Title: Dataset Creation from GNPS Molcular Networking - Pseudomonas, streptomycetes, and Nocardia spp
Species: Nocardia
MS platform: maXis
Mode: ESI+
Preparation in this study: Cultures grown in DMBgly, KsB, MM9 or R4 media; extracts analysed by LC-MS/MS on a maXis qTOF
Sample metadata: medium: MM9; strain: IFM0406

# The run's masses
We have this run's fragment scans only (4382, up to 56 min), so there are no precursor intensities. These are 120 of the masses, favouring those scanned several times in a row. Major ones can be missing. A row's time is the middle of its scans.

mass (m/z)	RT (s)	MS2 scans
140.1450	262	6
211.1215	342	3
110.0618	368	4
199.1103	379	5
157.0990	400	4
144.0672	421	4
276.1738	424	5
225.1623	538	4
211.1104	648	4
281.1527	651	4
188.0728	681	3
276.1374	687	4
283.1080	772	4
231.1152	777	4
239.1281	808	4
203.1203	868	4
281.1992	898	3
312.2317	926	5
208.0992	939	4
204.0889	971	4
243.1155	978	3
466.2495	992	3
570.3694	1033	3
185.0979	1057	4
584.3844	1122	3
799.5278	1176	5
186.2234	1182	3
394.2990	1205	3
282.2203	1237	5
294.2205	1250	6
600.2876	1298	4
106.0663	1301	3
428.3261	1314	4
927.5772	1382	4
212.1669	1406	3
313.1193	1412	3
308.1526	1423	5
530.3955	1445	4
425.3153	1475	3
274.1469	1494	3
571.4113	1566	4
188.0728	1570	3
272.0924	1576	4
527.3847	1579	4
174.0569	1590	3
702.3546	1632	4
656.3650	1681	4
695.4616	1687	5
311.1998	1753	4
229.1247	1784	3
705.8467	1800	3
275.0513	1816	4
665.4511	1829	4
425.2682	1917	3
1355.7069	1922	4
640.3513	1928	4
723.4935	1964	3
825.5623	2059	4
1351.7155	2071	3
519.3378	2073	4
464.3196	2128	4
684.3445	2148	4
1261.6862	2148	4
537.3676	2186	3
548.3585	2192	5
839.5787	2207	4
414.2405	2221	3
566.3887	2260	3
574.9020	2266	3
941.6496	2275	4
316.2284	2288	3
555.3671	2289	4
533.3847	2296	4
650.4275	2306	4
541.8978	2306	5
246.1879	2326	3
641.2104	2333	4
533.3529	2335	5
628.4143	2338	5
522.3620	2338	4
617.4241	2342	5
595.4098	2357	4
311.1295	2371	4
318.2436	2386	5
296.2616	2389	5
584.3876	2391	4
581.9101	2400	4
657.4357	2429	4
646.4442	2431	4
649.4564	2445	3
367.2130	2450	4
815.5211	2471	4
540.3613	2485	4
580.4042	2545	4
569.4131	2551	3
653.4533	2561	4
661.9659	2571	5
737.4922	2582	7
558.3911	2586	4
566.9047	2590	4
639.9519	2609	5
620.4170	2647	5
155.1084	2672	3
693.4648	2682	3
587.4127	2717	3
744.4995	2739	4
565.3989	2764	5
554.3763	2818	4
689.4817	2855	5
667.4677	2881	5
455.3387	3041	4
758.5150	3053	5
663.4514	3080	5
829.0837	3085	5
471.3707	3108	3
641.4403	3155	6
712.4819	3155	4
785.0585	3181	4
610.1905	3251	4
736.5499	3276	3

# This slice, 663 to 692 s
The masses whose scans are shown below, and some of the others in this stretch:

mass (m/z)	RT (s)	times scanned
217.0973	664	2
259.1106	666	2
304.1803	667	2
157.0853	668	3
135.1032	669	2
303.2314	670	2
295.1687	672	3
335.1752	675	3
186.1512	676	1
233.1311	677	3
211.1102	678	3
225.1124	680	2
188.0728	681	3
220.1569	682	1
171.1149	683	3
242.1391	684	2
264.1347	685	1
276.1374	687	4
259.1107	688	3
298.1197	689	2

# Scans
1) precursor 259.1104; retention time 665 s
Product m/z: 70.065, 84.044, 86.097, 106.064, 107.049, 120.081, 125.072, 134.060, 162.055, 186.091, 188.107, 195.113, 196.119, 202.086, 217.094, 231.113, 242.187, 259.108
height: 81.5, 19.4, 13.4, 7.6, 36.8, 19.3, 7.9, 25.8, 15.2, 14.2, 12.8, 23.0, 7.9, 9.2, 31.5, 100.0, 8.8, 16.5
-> Peaks explained: 231.113 C13H15N2O2+, 107.049 C7H7O+, 70.065 C4H8N+. Ion C14H15N2O3+, likely [M+H]+ of C14H14N2O3; structure open. Likely class: Carboxylic acids and derivatives.
Chance of each structure for C14H14N2O3 [M+H]+:
16% O=C1NC(=Cc2ccc(O)cc2)C(=O)N2CCCC12 (in silico)
84% not listed

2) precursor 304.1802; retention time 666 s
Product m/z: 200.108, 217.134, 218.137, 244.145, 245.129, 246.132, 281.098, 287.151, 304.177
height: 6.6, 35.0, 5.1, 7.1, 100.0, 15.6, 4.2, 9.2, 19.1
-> Fragment formulas: 287.151 C15H19N4O2+, 245.129 C14H17N2O2+, 244.145 C14H18N3O+, 217.134 C13H17N2O+, 200.108 C13H14NO+. [M+H]+ of C15H21N5O2; a weak lead is N=C(N)NCCCC1NC(=O)C(Cc2ccccc2)NC1=O or something close to it. Likely class: Carboxylic acids and derivatives.
Chance of each structure for C15H21N5O2 [M+H]+:
44% N=C(N)NCCCC1NC(=O)C(Cc2ccccc2)NC1=O
56% not listed

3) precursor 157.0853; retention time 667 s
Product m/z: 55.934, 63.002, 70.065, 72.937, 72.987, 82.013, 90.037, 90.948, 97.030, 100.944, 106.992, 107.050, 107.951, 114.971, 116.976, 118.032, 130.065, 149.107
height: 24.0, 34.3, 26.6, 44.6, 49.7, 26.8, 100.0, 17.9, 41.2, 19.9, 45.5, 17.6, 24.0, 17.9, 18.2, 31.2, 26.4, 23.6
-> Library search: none. No formula scored well. Fragments with one fitting formula: 97.030 C5H5O2+.

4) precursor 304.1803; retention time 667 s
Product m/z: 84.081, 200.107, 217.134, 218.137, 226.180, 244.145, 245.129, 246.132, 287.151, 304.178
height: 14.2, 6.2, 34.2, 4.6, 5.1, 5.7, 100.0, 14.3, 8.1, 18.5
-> Assigned ions: 287.151 C15H19N4O2+, 245.129 C14H17N2O2+, 217.134 C13H17N2O+, 84.081 C5H10N+. [M+H]+ of C15H21N5O2; a weak lead is N=C(N)NCCCC1NC(=O)C(Cc2ccccc2)NC1=O or something close to it.
Chance of each structure for C15H21N5O2 [M+H]+:
44% N=C(N)NCCCC1NC(=O)C(Cc2ccccc2)NC1=O
56% not listed

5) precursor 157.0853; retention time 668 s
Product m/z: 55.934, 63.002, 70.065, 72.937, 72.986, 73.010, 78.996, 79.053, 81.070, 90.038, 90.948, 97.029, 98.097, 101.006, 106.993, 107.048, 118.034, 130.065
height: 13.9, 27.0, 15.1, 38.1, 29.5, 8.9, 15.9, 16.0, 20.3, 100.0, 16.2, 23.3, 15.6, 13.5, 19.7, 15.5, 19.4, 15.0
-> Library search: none. No formula scored well. Fragments with one fitting formula: 81.070 C6H9+.

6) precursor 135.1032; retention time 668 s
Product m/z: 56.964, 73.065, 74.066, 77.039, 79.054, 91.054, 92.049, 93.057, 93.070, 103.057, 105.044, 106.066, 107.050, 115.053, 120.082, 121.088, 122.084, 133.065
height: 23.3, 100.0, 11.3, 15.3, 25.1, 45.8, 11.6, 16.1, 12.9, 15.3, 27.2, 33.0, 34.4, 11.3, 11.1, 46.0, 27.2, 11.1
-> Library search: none. No formula scored well. Fragments with one fitting formula: 106.066 C7H8N+, 93.070 C7H9+, 91.054 C7H7+, 79.054 C6H7+, 77.039 C6H5+.

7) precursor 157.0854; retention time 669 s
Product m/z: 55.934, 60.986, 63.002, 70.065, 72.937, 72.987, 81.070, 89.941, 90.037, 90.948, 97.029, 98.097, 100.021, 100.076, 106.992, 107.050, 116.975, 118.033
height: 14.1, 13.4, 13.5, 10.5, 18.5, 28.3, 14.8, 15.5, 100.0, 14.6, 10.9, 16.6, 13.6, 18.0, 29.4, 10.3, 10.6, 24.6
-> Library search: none. No formula scored well. Fragments with one fitting formula: 100.076 C5H10NO+, 81.070 C6H9+.

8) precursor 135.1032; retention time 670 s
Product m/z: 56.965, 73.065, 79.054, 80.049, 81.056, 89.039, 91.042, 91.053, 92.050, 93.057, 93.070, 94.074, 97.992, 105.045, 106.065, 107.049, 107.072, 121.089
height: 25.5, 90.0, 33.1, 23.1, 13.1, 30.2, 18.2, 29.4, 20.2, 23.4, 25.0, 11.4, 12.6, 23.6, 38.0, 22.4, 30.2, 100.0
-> Tentative composition C6H15O3+. A better scan would help confirm this. Much of the strong signal is not assigned to this ion.

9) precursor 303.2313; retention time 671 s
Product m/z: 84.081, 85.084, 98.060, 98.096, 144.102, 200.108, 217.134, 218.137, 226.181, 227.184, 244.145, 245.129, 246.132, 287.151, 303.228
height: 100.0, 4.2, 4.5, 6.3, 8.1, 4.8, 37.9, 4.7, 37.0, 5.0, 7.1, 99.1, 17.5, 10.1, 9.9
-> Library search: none. No formula scored well. Fragments with one fitting formula: 98.096 C6H12N+, 84.081 C5H10N+.

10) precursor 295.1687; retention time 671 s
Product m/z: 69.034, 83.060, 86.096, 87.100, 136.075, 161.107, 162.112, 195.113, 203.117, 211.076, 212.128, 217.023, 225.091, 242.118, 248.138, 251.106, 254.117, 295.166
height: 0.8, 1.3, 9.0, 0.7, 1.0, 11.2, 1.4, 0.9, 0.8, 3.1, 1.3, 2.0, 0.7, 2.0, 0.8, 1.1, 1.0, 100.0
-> Tentative composition C15H23N2O4+. The call may need more than this one scan.
Chance of each structure for C15H22N2O4 [M+H]+:
14% H-Tyr-Ile-OH, CCC(C)C(NC(=O)C(N)Cc1ccc(O)cc1)C(=O)O
4% H-Tyr-Leu-OH, CC(C)CC(NC(=O)C(N)Cc1ccc(O)cc1)C(=O)O
82% not listed

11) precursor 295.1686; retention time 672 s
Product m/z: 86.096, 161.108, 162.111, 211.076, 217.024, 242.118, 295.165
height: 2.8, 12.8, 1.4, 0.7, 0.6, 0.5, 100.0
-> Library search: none. Formula candidates: C15H23N2O4+, score 0.61. The first would be C15H22N2O4 as [M+H]+. Under C15H23N2O4+: peaks explained: 161.108 C10H13N2+, 86.096 C5H12N+.

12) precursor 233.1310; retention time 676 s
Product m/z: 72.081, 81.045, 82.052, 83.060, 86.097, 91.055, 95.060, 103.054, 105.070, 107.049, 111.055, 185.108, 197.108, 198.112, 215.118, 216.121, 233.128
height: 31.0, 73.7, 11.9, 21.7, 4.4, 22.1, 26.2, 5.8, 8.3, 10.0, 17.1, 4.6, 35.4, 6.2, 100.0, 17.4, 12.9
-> Assigned ions: 215.118 C13H15N2O+, 197.108 C13H13N2+, 81.045 C4H5N2+, 72.081 C4H10N+. Ion C13H17N2O2+, likely [M+H]+ of C13H16N2O2; structure open.

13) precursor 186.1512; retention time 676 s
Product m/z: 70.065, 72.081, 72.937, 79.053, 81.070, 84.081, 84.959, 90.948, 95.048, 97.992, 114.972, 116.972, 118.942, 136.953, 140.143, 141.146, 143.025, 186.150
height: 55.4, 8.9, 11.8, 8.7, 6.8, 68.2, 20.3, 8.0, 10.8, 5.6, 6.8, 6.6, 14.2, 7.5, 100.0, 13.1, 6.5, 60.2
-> Assigned ions: 140.143 C9H18N+, 95.048 C6H7O+, 84.081 C5H10N+, 79.053 C6H7+, 72.081 C4H10N+, 70.065 C4H8N+. Ion C10H20NO2+, likely [M+H]+ of C10H19NO2; structure open.

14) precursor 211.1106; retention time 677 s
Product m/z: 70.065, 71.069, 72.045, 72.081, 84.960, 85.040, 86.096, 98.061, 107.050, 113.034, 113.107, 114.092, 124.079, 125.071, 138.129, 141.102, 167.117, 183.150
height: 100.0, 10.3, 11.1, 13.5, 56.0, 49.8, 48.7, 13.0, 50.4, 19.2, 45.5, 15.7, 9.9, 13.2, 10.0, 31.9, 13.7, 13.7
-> Tentative composition C10H15N2O3+. The call may need more than this one scan.

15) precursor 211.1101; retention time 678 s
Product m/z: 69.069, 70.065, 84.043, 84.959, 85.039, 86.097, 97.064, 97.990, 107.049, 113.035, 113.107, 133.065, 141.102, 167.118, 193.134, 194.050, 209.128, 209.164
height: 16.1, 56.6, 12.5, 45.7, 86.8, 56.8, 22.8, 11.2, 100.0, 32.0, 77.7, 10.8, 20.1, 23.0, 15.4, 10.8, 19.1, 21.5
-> Assigned product ions: 113.107 C6H13N2+, 107.049 C7H7O+, 85.039 C3H5N2O+. Tentative composition C10H15N2O3+.

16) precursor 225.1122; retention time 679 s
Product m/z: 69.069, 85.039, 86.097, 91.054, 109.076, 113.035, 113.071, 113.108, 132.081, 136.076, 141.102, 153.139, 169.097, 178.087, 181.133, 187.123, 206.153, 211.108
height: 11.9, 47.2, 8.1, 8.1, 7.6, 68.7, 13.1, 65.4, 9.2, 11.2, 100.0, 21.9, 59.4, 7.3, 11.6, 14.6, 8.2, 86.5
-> Ion formula C10H18NaO4+; adduct and structure open. This ion alone may not settle the call. Much of the strong signal is not assigned to this ion.

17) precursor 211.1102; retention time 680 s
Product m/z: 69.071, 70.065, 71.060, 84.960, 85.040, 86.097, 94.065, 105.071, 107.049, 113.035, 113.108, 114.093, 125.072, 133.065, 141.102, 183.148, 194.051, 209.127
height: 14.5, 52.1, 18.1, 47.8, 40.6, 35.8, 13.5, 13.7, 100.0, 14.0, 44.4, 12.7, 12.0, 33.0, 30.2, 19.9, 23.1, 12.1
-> Tentative composition C10H15N2O3+. The call may need more than this one scan.

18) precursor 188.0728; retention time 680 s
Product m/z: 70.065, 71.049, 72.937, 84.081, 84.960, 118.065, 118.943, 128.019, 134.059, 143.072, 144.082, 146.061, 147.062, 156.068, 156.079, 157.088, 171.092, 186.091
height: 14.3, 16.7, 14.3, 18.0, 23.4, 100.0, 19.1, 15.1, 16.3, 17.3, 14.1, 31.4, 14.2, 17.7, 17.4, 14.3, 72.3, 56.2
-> Assigned product ions: 146.061 C9H8NO+, 144.082 C10H10N+, 134.059 C8H8NO+, 118.065 C8H8N+. Ion formula C11H10NO2+; adduct and structure open.

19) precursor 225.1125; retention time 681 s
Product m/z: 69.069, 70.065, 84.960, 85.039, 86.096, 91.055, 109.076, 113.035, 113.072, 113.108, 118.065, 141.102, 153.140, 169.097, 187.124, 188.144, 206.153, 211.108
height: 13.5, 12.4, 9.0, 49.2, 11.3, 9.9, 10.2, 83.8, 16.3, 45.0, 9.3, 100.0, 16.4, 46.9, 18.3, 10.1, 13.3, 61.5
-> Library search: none. No formula scored well. Fragments with one fitting formula: 113.108 C6H13N2+, 109.076 C6H9N2+, 86.096 C5H12N+, 70.065 C4H8N+, 69.069 C5H9+.

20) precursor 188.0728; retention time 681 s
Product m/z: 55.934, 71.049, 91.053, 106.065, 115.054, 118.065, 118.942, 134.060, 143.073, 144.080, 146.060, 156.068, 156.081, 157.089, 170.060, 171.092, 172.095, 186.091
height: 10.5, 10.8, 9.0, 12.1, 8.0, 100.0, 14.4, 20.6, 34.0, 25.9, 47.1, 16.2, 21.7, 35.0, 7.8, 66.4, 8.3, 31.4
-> Fragment formulas: 146.060 C9H8NO+, 118.065 C8H8N+. Ion formula C11H10NO2+; adduct and structure open.

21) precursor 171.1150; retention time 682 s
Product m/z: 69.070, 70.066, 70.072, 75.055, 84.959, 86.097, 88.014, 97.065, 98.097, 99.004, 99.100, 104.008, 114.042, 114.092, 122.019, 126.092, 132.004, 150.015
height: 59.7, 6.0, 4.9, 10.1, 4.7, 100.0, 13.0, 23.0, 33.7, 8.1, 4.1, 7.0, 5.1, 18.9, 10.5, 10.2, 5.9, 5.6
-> Peaks explained: 98.097 C6H12N+, 97.065 C6H9O+, 86.097 C5H12N+, 69.070 C5H9+. Ion C8H15N2O2+, likely [M+H]+ of C8H14N2O2; structure open.

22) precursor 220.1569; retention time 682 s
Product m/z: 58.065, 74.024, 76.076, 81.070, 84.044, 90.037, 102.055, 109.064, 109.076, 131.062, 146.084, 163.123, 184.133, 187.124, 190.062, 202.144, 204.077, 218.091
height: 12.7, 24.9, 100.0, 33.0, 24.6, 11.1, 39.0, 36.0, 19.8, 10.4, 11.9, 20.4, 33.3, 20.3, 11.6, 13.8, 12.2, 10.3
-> Peaks explained: 102.055 C4H8NO2+, 76.076 C3H10NO+. Ion C10H22NO4+, likely [M+H]+ of C10H21NO4; structure open.

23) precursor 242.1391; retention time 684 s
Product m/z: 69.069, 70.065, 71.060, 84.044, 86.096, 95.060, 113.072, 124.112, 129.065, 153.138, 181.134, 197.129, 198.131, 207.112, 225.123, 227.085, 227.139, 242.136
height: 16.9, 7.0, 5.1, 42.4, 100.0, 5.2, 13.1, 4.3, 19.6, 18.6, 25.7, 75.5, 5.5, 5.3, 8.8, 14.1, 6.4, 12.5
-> Elutes with scan 22, and the two masses fit one molecule, C10H21NO4, as [M+H]+ there and [M+Na]+ here. That would make the ion C10H21NNaO4+.

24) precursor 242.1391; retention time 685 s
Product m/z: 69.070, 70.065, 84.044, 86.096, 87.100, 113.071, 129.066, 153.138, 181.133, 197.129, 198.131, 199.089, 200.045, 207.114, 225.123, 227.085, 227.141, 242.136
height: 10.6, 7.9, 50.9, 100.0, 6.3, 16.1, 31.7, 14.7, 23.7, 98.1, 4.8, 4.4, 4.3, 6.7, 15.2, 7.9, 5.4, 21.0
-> Appears at about the same time as scan 22, and the two masses fit one molecule, C10H21NO4, as [M+H]+ there and [M+Na]+ here. So this ion is probably C10H21NNaO4+.

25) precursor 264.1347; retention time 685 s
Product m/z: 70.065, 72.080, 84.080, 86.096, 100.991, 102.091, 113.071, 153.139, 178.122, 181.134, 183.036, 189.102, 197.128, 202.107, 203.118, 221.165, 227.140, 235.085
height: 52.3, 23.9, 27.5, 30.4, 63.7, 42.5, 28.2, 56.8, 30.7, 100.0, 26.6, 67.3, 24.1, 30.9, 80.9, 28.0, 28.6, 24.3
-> [M+Na]+ of C11H19N3O3; a weak lead is CC(C)CC1NC(=O)C(CCC(N)=O)NC1=O or something close to it. This ion alone may not settle the call.

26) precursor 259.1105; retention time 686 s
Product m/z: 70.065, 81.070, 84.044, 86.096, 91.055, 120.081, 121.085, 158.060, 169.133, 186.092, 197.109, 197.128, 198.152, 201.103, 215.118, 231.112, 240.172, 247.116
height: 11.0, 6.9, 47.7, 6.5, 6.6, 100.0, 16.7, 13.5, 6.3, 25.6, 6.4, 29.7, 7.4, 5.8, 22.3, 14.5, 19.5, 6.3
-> Assigned ions: 120.081 C8H10N+, 84.044 C4H6NO+. Tentative composition C14H15N2O3+.

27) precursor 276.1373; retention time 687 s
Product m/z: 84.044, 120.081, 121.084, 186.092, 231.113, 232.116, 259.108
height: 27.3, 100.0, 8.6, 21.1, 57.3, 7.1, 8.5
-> Peaks explained: 231.113 C13H15N2O2+, 120.081 C8H10N+. Ion formula C14H18N3O3+; adduct and structure open.

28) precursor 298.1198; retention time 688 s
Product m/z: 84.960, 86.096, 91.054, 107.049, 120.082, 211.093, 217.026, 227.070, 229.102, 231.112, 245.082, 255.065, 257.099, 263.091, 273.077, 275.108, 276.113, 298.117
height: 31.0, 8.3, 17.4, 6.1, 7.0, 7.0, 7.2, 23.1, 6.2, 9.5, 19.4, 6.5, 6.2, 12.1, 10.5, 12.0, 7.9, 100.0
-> Ion formula C14H17N3NaO3+; adduct and structure open. This ion alone may not settle the call.

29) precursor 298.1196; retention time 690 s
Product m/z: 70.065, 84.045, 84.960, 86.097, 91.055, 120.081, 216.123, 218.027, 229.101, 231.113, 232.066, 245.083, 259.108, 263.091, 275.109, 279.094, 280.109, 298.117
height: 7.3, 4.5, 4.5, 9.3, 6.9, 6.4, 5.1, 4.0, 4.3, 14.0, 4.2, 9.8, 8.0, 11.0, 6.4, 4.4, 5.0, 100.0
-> Ion formula C14H17N3NaO3+; adduct and structure open. This ion alone may not settle the call.

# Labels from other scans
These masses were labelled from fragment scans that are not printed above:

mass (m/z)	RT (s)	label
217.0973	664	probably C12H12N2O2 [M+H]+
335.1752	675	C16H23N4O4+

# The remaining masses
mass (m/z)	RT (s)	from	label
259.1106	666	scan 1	probably C14H14N2O3 [M+H]+
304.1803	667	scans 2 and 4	tentatively N=C(N)NCCCC1NC(=O)C(Cc2ccccc2)NC1=O or an isomer, C15H21N5O2 [M+H]+
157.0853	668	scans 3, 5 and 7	unknown
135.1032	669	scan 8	tentatively C6H15O3+ (the spectrum may be mixed)
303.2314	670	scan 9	unknown
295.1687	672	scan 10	tentatively C15H23N2O4+
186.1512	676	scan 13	probably C10H19NO2 [M+H]+
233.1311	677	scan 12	probably C13H16N2O2 [M+H]+
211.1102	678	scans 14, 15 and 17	tentatively C10H15N2O3+
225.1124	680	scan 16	probably C10H18NaO4+ (the spectrum may be mixed)
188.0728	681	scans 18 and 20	probably C11H10NO2+
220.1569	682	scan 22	probably C10H21NO4 [M+H]+
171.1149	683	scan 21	probably C8H14N2O2 [M+H]+
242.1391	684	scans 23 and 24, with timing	probably [M+Na]+ of the molecule that gives 220.1569 (C10H21NO4)
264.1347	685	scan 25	tentatively CC(C)CC1NC(=O)C(CCC(N)=O)NC1=O or an isomer, C11H19N3O3 [M+Na]+
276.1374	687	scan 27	C14H18N3O3+
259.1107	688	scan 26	tentatively C14H15N2O3+
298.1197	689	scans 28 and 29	probably C14H17N3NaO3+

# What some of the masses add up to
- At 682 s, 2 masses probably come from one molecule, C10H21NO4: 220.1569 [M+H]+ and 242.1391 [M+Na]+.